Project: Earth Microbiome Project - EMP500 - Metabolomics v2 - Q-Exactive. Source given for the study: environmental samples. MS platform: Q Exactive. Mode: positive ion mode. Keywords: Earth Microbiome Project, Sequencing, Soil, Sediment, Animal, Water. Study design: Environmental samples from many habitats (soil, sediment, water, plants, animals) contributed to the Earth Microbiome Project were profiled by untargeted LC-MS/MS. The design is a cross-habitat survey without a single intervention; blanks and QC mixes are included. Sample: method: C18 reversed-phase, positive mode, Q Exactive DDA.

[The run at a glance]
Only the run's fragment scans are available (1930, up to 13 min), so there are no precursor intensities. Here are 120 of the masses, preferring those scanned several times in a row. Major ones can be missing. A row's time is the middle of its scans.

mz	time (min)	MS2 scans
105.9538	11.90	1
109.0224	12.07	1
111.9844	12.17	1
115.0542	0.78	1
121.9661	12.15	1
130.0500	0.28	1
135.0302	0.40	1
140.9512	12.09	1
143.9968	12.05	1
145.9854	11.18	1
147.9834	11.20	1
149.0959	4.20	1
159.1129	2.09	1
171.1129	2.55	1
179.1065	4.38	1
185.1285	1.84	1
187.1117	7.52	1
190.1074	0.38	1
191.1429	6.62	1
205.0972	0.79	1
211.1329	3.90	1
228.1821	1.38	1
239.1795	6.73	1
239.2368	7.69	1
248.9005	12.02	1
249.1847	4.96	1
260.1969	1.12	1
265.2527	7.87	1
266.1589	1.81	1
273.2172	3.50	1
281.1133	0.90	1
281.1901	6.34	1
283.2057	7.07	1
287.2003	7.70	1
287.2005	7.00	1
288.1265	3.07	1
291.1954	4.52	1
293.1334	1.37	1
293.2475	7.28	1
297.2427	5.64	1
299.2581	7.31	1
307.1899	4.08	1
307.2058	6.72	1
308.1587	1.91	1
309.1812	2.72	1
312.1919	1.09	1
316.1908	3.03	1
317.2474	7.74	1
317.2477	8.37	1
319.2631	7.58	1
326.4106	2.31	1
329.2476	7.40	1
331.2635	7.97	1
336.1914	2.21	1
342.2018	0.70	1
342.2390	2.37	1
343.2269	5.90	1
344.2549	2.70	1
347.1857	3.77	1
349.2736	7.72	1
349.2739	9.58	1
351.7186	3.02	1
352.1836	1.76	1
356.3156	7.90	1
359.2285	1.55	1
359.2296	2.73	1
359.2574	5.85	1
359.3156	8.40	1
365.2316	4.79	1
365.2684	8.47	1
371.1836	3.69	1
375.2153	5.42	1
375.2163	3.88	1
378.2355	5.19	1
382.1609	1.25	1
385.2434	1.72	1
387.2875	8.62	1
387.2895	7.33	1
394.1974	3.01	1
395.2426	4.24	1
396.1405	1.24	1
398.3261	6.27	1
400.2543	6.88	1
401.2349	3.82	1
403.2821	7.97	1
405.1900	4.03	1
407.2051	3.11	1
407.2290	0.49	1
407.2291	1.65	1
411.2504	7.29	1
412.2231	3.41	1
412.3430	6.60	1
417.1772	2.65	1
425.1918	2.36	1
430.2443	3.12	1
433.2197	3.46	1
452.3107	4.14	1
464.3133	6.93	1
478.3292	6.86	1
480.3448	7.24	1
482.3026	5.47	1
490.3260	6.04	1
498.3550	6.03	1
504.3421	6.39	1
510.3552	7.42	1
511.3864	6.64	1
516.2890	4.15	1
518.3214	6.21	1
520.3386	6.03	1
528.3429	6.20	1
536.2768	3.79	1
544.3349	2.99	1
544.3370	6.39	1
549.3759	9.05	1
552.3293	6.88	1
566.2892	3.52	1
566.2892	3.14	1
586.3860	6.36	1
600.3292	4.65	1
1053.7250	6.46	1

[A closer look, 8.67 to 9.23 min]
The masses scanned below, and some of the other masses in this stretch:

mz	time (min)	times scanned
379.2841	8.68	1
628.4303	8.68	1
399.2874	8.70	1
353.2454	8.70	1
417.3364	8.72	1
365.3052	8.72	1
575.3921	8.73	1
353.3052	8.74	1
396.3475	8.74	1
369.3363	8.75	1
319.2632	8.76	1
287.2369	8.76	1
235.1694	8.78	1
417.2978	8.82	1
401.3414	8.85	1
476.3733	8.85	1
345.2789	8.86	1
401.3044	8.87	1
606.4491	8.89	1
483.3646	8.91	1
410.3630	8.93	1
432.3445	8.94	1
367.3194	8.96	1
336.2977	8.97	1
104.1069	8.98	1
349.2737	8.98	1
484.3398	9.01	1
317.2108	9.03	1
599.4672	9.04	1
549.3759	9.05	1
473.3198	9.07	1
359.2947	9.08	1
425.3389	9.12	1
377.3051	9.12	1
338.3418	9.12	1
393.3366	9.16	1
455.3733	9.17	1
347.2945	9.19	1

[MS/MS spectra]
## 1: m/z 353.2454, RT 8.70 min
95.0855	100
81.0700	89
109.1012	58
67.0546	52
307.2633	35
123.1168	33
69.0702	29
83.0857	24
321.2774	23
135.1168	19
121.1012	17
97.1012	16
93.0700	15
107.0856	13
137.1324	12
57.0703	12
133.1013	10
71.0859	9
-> Ranked ion formulas (unconfirmed): C17H38O5P+, score 0.11. Low-mass fragments fit 137.1324 C10H17+, 135.1168 C10H15+, 133.1013 C10H13+, 123.1168 C9H15+, 121.1012 C9H13+, 109.1012 C8H13+, 107.0856 C8H11+, 97.1012 C7H13+, 95.0855 C7H11+, 93.0700 C7H9+, 83.0857 C6H11+, 81.0700 C6H9+, 71.0859 C5H11+, 69.0702 C5H9+, 67.0546 C5H7+, 57.0703 C4H9+.

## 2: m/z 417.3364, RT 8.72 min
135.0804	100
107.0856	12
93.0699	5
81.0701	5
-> The ion is C27H45O3+. Estimated probability 0.93.
Annotated peaks: 135.0804 C9H11O+ | 107.0856 C8H11+ | 93.0699 C7H9+ | 81.0701 C6H9+

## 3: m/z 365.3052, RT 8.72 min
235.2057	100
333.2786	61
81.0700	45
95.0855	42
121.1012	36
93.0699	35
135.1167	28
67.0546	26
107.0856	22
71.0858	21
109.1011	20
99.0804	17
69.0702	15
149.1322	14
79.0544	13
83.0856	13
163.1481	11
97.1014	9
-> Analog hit: FA 18:1;O methyl ester | [M+H-H2O]+ | delta +70.0419 | +C4H6O. Ion formula C23H41O3+. The formula is firmer than the structure.
Annotated peaks: 333.2786 C22H37O2+ | 235.2057 C16H27O+ | 163.1481 C12H19+ | 149.1322 C11H17+ | 135.1167 C10H15+ | 121.1012 C9H13+ | 109.1011 C8H13+ | 107.0856 C8H11+ | 97.1014 C7H13+ | 95.0855 C7H11+ | 93.0699 C7H9+ | 83.0856 C6H11+ | 81.0700 C6H9+ | 79.0544 C6H7+ | 71.0858 C5H11+ | 69.0702 C5H9+ | 67.0546 C5H7+

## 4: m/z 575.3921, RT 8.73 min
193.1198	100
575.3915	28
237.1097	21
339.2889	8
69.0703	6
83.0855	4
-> Best ion formula, uncertain: C32H56NaO7+. Another ion of the same compound would help confirm this. Estimated probability 0.58.
Annotated peaks: 575.3915 C32H56NaO7+ (precursor) | 339.2889 C21H39O3+ | 237.1097 C11H18NaO4+ | 193.1198 C10H18NaO2+ | 83.0855 C6H11+ | 69.0703 C5H9+

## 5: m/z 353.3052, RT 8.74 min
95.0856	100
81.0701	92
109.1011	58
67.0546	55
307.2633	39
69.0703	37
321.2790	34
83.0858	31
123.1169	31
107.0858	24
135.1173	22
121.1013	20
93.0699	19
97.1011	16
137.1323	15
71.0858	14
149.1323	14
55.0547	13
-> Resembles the [M+H-H2O]+ spectrum of FA 18:1;O methyl ester (m/z 295.2632); the precursor differs by +C3H6O. That gives C22H41O3+. The link is tentative.
Annotated peaks: 321.2790 C21H37O2+ | 149.1323 C11H17+ | 137.1323 C10H17+ | 135.1173 C10H15+ | 123.1169 C9H15+ | 121.1013 C9H13+ | 109.1011 C8H13+ | 107.0858 C8H11+ | 97.1011 C7H13+ | 95.0856 C7H11+ | 93.0699 C7H9+ | 83.0858 C6H11+ | 81.0701 C6H9+ | 71.0858 C5H11+ | 69.0703 C5H9+ | 67.0546 C5H7+ | 55.0547 C4H7+

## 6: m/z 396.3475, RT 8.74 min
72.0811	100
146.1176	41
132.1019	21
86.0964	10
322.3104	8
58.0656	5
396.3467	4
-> A weak lead: FA 18:1 amide of leucine, C24H45NO3, [M+H]+. Estimated probability 0.70.
Annotated peaks: 396.3467 C24H46NO3+ (precursor) | 322.3104 C21H40NO+ | 146.1176 C7H16NO2+ | 132.1019 C6H14NO2+ | 86.0964 C5H12N+ | 72.0811 C4H10N+ | 58.0656 C3H8N+

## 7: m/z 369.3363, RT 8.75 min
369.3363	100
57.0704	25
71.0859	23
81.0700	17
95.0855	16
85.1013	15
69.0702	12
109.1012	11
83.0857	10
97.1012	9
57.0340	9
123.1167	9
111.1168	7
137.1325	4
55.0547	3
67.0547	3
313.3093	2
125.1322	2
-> The ion is C23H45O3+. Estimated probability 1.00.
Annotated peaks: 369.3363 C23H45O3+ (precursor) | 313.3093 C20H41O2+ | 137.1325 C10H17+ | 125.1322 C9H17+ | 123.1167 C9H15+ | 111.1168 C8H15+ | 109.1012 C8H13+ | 97.1012 C7H13+ | 95.0855 C7H11+ | 85.1013 C6H13+ | 83.0857 C6H11+ | 81.0700 C6H9+ | 71.0859 C5H11+ | 69.0702 C5H9+ | 67.0547 C5H7+ | 57.0704 C4H9+ | 57.0340 C3H5O+ | 55.0547 C4H7+

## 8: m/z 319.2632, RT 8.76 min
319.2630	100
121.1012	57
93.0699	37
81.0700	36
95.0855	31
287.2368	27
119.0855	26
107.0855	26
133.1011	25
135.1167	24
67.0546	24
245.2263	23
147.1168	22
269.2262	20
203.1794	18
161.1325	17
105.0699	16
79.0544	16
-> A weak lead: FA 20:3;O methyl ester, C21H36O3, [M+H-H2O]+. Estimated probability 0.74.
Annotated peaks: 319.2630 C21H35O2+ (precursor) | 287.2368 C20H31O+ | 269.2262 C20H29+ | 245.2263 C18H29+ | 203.1794 C15H23+ | 161.1325 C12H17+ | 147.1168 C11H15+ | 135.1167 C10H15+ | 133.1011 C10H13+ | 121.1012 C9H13+ | 119.0855 C9H11+ | 107.0855 C8H11+ | 105.0699 C8H9+ | 95.0855 C7H11+ | 93.0699 C7H9+ | 81.0700 C6H9+ | 79.0544 C6H7+ | 67.0546 C5H7+

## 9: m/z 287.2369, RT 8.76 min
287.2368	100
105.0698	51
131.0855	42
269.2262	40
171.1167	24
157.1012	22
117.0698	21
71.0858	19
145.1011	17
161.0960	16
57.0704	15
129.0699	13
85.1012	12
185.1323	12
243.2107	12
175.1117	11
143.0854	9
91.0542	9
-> The ion is C20H31O+. Estimated probability 1.00.
Annotated peaks: 287.2368 C20H31O+ (precursor) | 269.2262 C20H29+ | 243.2107 C18H27+ | 185.1323 C14H17+ | 175.1117 C12H15O+ | 171.1167 C13H15+ | 161.0960 C11H13O+ | 157.1012 C12H13+ | 145.1011 C11H13+ | 143.0854 C11H11+ | 131.0855 C10H11+ | 129.0699 C10H9+ | 117.0698 C9H9+ | 105.0698 C8H9+ | 91.0542 C7H7+ | 85.1012 C6H13+ | 71.0858 C5H11+ | 57.0704 C4H9+

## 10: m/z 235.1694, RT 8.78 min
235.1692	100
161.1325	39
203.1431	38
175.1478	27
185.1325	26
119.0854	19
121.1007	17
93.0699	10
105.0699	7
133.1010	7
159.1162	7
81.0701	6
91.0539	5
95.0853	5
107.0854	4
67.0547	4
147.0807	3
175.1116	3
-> The ion is C15H23O2+. Estimated probability 1.00.
Annotated peaks: 235.1692 C15H23O2+ (precursor) | 203.1431 C14H19O+ | 185.1325 C14H17+ | 175.1478 C13H19+ | 175.1116 C12H15O+ | 161.1325 C12H17+ | 159.1162 C12H15+ | 147.0807 C10H11O+ | 133.1010 C10H13+ | 121.1007 C9H13+ | 119.0854 C9H11+ | 107.0854 C8H11+ | 105.0699 C8H9+ | 95.0853 C7H11+ | 93.0699 C7H9+ | 91.0539 C7H7+ | 81.0701 C6H9+ | 67.0547 C5H7+

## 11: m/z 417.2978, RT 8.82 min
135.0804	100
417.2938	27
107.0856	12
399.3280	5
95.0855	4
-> Best ion formula, uncertain: C24H42NaO4+. A better scan would help confirm this. Estimated probability 0.67.
Annotated peaks: 417.2938 C24H42NaO4+ (precursor) | 135.0804 C9H11O+ | 107.0856 C8H11+ | 95.0855 C7H11+

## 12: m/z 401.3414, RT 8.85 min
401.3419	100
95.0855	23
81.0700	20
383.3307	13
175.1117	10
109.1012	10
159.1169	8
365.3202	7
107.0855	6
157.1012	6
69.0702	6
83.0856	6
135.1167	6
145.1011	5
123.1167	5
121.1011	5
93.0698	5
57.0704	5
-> [M+H]+, C27H44O2, CC(C)CCCC(C)C1CCC2C3C(=O)C=C4CC(O)CCC4(C)C3CCC12C, 7-Oxocholesterol [level 2]. Compound class: Lipids and lipid-like molecules > Steroids and steroid derivatives.
Annotated peaks: 401.3419 C27H45O2+ (precursor) | 383.3307 C27H43O+ | 365.3202 C27H41+ | 175.1117 C12H15O+ | 159.1169 C12H15+ | 157.1012 C12H13+ | 145.1011 C11H13+ | 135.1167 C10H15+ | 123.1167 C9H15+ | 121.1011 C9H13+ | 109.1012 C8H13+ | 107.0855 C8H11+ | 95.0855 C7H11+ | 93.0698 C7H9+ | 83.0856 C6H11+ | 81.0700 C6H9+ | 69.0702 C5H9+ | 57.0704 C4H9+

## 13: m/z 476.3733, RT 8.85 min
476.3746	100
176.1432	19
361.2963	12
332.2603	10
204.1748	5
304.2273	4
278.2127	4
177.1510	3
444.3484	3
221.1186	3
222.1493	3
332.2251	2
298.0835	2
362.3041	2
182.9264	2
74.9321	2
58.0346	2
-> The ion is C29H50NO4+. A better scan would help confirm this. Estimated probability 0.94.
Annotated peaks: 476.3746 C29H50NO4+ (precursor) | 444.3484 C28H46NO3+ | 362.3041 C23H40NO2+ | 361.2963 C23H39NO2+• | 304.2273 C19H30NO2+ | 222.1493 C13H20NO2+ | 204.1748 C14H22N+ | 177.1510 C12H19N+• | 176.1432 C12H18N+

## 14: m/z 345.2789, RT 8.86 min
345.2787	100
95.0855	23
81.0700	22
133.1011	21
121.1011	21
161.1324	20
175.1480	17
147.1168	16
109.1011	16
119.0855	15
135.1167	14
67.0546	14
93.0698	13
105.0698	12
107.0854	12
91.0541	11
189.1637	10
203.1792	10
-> A weak lead: FA 22:4;O methyl ester, C23H38O3, [M+H-H2O]+. Estimated probability 0.58.
Annotated peaks: 345.2787 C23H37O2+ (precursor) | 203.1792 C15H23+ | 189.1637 C14H21+ | 175.1480 C13H19+ | 161.1324 C12H17+ | 147.1168 C11H15+ | 135.1167 C10H15+ | 133.1011 C10H13+ | 121.1011 C9H13+ | 119.0855 C9H11+ | 109.1011 C8H13+ | 107.0854 C8H11+ | 105.0698 C8H9+ | 95.0855 C7H11+ | 93.0698 C7H9+ | 91.0541 C7H7+ | 81.0700 C6H9+ | 67.0546 C5H7+

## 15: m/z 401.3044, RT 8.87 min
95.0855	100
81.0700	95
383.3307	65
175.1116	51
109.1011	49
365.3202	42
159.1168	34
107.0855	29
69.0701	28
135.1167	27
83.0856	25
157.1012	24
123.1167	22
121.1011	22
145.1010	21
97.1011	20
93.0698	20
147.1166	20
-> Best ion formula, uncertain: C26H41O3+. A better scan would help confirm this. Estimated probability 0.52.
Annotated peaks: 175.1116 C12H15O+ | 159.1168 C12H15+ | 157.1012 C12H13+ | 147.1166 C11H15+ | 145.1010 C11H13+ | 135.1167 C10H15+ | 123.1167 C9H15+ | 121.1011 C9H13+ | 109.1011 C8H13+ | 107.0855 C8H11+ | 97.1011 C7H13+ | 95.0855 C7H11+ | 93.0698 C7H9+ | 83.0856 C6H11+ | 81.0700 C6H9+ | 69.0701 C5H9+

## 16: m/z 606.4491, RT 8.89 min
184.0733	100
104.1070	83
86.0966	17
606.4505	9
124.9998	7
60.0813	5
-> [M+H]+ of LPC 24:1, C32H64NO7P (rule-based lipid annotation).
Annotated peaks: 606.4505 C32H65NO7P+ (precursor) | 184.0733 C5H15NO4P+ | 124.9998 C2H6O4P+ | 104.1070 C5H14NO+ | 86.0966 C5H12N+ | 60.0813 C3H10N+

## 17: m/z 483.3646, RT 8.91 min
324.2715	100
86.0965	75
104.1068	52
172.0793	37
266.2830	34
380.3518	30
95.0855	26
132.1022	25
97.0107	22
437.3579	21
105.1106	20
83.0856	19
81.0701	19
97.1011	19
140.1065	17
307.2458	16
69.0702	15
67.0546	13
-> Neutral losses: CH2O2 to 437.3579. Low-mass fragments fit 132.1022 C6H14NO2+, 104.1068 C5H14NO+, 97.1011 C7H13+, 95.0855 C7H11+, 86.0965 C5H12N+, 83.0856 C6H11+, 81.0701 C6H9+, 69.0702 C5H9+, 67.0546 C5H7+. Commonly read as 104.1068 (choline), 86.0965 (leucine or isoleucine immonium), though other structures fit.

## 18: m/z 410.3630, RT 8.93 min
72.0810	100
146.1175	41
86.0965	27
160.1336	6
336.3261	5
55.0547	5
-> A weak lead: FA 19:1 amide of leucine, C25H47NO3, [M+H]+. Estimated probability 0.70.
Annotated peaks: 336.3261 C22H42NO+ | 160.1336 C8H18NO2+ | 146.1175 C7H16NO2+ | 86.0965 C5H12N+ | 72.0810 C4H10N+ | 55.0547 C4H7+

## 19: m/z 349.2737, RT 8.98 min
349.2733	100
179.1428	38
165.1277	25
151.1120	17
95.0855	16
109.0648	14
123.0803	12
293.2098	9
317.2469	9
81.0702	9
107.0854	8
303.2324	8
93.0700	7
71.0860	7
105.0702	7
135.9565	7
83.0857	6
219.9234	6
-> The ion is C22H37O3+. Estimated probability 0.99.
Candidates for C22H36O3 [M+H]+, with the chance of each: 12,15-Epoxy-13,14-dimethyleicosa-10,12,14-trienoic acid, CCCCCc1oc(C=CCCCCCCCCC(=O)O)c(C)c1C 0.26 | 13-(5-pentylfuran-2-yl)tridec-8-enoic acid, CCCCCc1ccc(CCCCC=CCCCCCCC(=O)O)o1 0.06 | none of these 0.68
Annotated peaks: 349.2733 C22H37O3+ (precursor) | 317.2469 C21H33O2+ | 303.2324 C20H31O2+ | 179.1428 C12H19O+ | 165.1277 C11H17O+ | 151.1120 C10H15O+ | 123.0803 C8H11O+ | 109.0648 C7H9O+ | 107.0854 C8H11+ | 105.0702 C8H9+ | 95.0855 C7H11+ | 93.0700 C7H9+ | 83.0857 C6H11+ | 81.0702 C6H9+ | 71.0860 C5H11+

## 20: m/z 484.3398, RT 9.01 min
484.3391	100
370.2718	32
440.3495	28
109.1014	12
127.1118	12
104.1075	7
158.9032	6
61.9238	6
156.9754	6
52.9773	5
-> Best ion formula, uncertain: C28H47NNaO4+. Another ion of the same compound would help confirm this. Estimated probability 0.61.
Annotated peaks: 484.3391 C28H47NNaO4+ (precursor) | 440.3495 C27H47NNaO2+ | 370.2718 C22H37NNaO2+ | 127.1118 C8H15O+ | 109.1014 C8H13+ | 104.1075 C5H14NO+

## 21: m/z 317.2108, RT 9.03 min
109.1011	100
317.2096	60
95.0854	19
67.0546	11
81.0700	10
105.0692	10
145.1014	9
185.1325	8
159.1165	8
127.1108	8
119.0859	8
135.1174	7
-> Likely formula C20H28O3 ([M+H]+, ion C20H29O3+). Estimated probability 0.73. Likely class: Prenol lipids.
Candidates for C20H28O3 [M+H]+, with the chance of each: 5,6-epoxyretinoate, CC(C=CC12OC1(C)CCCC2(C)C)=CC=CC(C)=CC(=O)O 0.15 | CC(C=CC=C(C)C=CC(=O)C1(C)CC(O)CC1(C)C)=CC=O 0.13 | 3,7,11,11-tetramethyl-10,15-dioxohexadeca-2,4,6,8-tetraenal, CC(=O)CCCC(C)(C)C(=O)C=CC(C)=CC=CC(C)=CC=O 0.04 | none of these 0.68
Annotated peaks: 317.2096 C20H29O3+ (precursor) | 185.1325 C14H17+ | 159.1165 C12H15+ | 145.1014 C11H13+ | 135.1174 C10H15+ | 127.1108 C8H15O+ | 119.0859 C9H11+ | 109.1011 C8H13+ | 105.0692 C8H9+ | 95.0854 C7H11+ | 81.0700 C6H9+ | 67.0546 C5H7+

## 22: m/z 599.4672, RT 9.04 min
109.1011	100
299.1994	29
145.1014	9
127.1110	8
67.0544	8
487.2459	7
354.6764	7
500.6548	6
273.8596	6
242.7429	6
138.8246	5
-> Best ion formula, uncertain: C38H63O5+. Estimated probability 0.83.
Annotated peaks: 145.1014 C11H13+ | 127.1110 C8H15O+ | 109.1011 C8H13+ | 67.0544 C5H7+

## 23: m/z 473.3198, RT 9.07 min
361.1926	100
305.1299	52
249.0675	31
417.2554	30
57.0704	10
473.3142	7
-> Likely formula C29H45O3P ([M+H]+, ion C29H46O3P+). Estimated probability 0.93. Likely class: Benzene and substituted derivatives.
Candidates for C29H45O3P [M+H]+, with the chance of each: CC(C)(C)c1ccc(OP(C)(=O)Oc2ccc(C(C)(C)C)cc2C(C)(C)C)c(C(C)(C)C)c1 0.25 | bis(2,4-ditert-butylphenyl) methyl phosphite, COP(Oc1ccc(C(C)(C)C)cc1C(C)(C)C)Oc1ccc(C(C)(C)C)cc1C(C)(C)C 0.14 | Cc1cc(C(C)(C)C)c(OP(O)Oc2ccc(C(C)(C)C)cc2C(C)(C)C)c(C(C)(C)C)c1 0.11 | none of these 0.50
Annotated peaks: 473.3142 C29H46O3P+ (precursor) | 417.2554 C25H38O3P+ | 361.1926 C21H30O3P+ | 305.1299 C17H22O3P+ | 249.0675 C13H14O3P+ | 57.0704 C4H9+

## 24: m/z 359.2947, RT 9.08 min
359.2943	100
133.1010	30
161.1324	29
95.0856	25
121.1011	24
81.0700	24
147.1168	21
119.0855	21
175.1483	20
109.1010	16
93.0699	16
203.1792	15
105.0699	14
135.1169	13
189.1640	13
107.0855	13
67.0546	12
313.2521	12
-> The ion is C24H39O2+. Estimated probability 1.00. Likely class: Steroids and steroid derivatives.
Annotated peaks: 359.2943 C24H39O2+ (precursor) | 313.2521 C22H33O+ | 203.1792 C15H23+ | 189.1640 C14H21+ | 175.1483 C13H19+ | 161.1324 C12H17+ | 147.1168 C11H15+ | 135.1169 C10H15+ | 133.1010 C10H13+ | 121.1011 C9H13+ | 119.0855 C9H11+ | 109.1010 C8H13+ | 107.0855 C8H11+ | 105.0699 C8H9+ | 95.0856 C7H11+ | 93.0699 C7H9+ | 81.0700 C6H9+ | 67.0546 C5H7+

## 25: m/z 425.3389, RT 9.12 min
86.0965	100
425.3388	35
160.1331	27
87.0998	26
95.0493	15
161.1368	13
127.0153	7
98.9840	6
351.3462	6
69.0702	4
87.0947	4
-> Ranked ion formulas (unconfirmed): C24H45N2O4+, score 0.08. Low-mass fragments fit 160.1331 C8H18NO2+, 95.0493 C6H7O+, 86.0965 C5H12N+. Commonly read as 86.0965 (leucine or isoleucine immonium), though other structures fit.

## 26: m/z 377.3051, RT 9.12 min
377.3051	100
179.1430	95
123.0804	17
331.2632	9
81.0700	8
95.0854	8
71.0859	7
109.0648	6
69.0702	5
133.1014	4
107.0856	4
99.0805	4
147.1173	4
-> Likely formula C24H40O3 ([M+H]+, ion C24H41O3+). Estimated probability 0.86. Likely class: Fatty Acyls.
Candidates for C24H40O3 [M+H]+, with the chance of each: CCCCCc1oc(C=CCCCCCCCCC(=O)OCC)c(C)c1C (in silico) 0.16 | none of these 0.84
Annotated peaks: 377.3051 C24H41O3+ (precursor) | 331.2632 C22H35O2+ | 179.1430 C12H19O+ | 147.1173 C11H15+ | 133.1014 C10H13+ | 123.0804 C8H11O+ | 109.0648 C7H9O+ | 107.0856 C8H11+ | 99.0805 C6H11O+ | 95.0854 C7H11+ | 81.0700 C6H9+ | 71.0859 C5H11+ | 69.0702 C5H9+

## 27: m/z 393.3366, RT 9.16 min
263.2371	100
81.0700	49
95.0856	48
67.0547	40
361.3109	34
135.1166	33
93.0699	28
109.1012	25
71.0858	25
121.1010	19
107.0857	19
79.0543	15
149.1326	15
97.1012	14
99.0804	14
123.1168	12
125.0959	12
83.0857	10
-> Best ion formula, uncertain: C25H45O3+. Estimated probability 0.61.
Annotated peaks: 361.3109 C24H41O2+ | 263.2371 C18H31O+ | 149.1326 C11H17+ | 135.1166 C10H15+ | 125.0959 C8H13O+ | 123.1168 C9H15+ | 121.1010 C9H13+ | 109.1012 C8H13+ | 107.0857 C8H11+ | 99.0804 C6H11O+ | 97.1012 C7H13+ | 95.0856 C7H11+ | 93.0699 C7H9+ | 83.0857 C6H11+ | 81.0700 C6H9+ | 79.0543 C6H7+ | 71.0858 C5H11+ | 67.0547 C5H7+

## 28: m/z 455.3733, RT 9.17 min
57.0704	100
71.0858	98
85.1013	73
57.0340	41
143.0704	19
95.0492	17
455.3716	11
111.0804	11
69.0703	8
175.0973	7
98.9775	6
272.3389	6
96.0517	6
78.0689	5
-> Best ion formula, uncertain: C27H51O5+. Estimated probability 0.58.
Annotated peaks: 455.3716 C27H51O5+ (precursor) | 175.0973 C8H15O4+ | 143.0704 C7H11O3+ | 111.0804 C7H11O+ | 95.0492 C6H7O+ | 85.1013 C6H13+ | 71.0858 C5H11+ | 69.0703 C5H9+ | 57.0704 C4H9+ | 57.0340 C3H5O+

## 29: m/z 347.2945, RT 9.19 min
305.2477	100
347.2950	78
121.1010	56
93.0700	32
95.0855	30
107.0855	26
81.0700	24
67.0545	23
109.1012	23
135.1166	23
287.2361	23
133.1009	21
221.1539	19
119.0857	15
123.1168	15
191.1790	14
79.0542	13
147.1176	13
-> A weak lead: FA 20:4 ester of isopropanol, C23H38O2, [M+H]+. Estimated probability 0.54.
Annotated peaks: 347.2950 C23H39O2+ (precursor) | 305.2477 C20H33O2+ | 287.2361 C20H31O+ | 221.1539 C14H21O2+ | 191.1790 C14H23+ | 147.1176 C11H15+ | 135.1166 C10H15+ | 133.1009 C10H13+ | 123.1168 C9H15+ | 121.1010 C9H13+ | 119.0857 C9H11+ | 109.1012 C8H13+ | 107.0855 C8H11+ | 95.0855 C7H11+ | 93.0700 C7H9+ | 81.0700 C6H9+ | 79.0542 C6H7+ | 67.0545 C5H7+

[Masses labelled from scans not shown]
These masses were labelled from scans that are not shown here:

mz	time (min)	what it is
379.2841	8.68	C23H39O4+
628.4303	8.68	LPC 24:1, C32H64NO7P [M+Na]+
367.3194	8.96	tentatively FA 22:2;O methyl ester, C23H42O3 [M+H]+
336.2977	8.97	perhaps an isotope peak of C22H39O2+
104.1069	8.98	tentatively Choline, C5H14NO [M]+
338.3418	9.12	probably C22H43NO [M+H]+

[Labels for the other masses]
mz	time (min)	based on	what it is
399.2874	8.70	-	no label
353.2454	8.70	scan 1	no label
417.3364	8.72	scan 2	C27H45O3+
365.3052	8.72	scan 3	C23H41O3+
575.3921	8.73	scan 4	tentatively C32H56NaO7+
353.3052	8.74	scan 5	C22H41O3+
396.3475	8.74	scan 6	tentatively FA 18:1 amide of leucine, C24H45NO3 [M+H]+
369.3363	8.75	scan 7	C23H45O3+
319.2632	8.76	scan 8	tentatively FA 20:3;O methyl ester, C21H36O3 [M+H-H2O]+
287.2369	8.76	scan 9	C20H31O+
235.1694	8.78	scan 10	C15H23O2+
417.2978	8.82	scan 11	tentatively C24H42NaO4+
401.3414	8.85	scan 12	putatively 7-Oxocholesterol, C27H44O2 [M+H]+
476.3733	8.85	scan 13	probably C29H50NO4+
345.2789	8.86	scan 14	tentatively FA 22:4;O methyl ester, C23H38O3 [M+H-H2O]+
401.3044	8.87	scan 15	tentatively C26H41O3+
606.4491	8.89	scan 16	LPC 24:1, C32H64NO7P [M+H]+
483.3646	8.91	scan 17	no label
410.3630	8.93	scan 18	tentatively FA 19:1 amide of leucine, C25H47NO3 [M+H]+
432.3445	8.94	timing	probably [M+Na]+ of the molecule that gives 410.3630 (tentatively FA 19:1 amide of leucine)
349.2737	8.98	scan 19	C22H37O3+
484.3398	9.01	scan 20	tentatively C28H47NNaO4+
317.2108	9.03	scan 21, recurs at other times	probably C20H28O3 [M+H]+ (perhaps background, or a peak's tail)
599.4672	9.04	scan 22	tentatively C38H63O5+
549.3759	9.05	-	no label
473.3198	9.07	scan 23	probably C29H45O3P [M+H]+
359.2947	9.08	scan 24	C24H39O2+
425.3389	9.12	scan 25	no label
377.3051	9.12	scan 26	probably C24H40O3 [M+H]+
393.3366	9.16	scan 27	tentatively C25H45O3+
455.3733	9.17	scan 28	tentatively C27H51O5+
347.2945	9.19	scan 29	tentatively FA 20:4 ester of isopropanol, C23H38O2 [M+H]+

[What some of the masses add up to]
- At 8.93 min, 2 masses probably come from one molecule, tentatively FA 19:1 amide of leucine (C25H47NO3): 410.3630 [M+H]+ and 432.3445 [M+Na]+.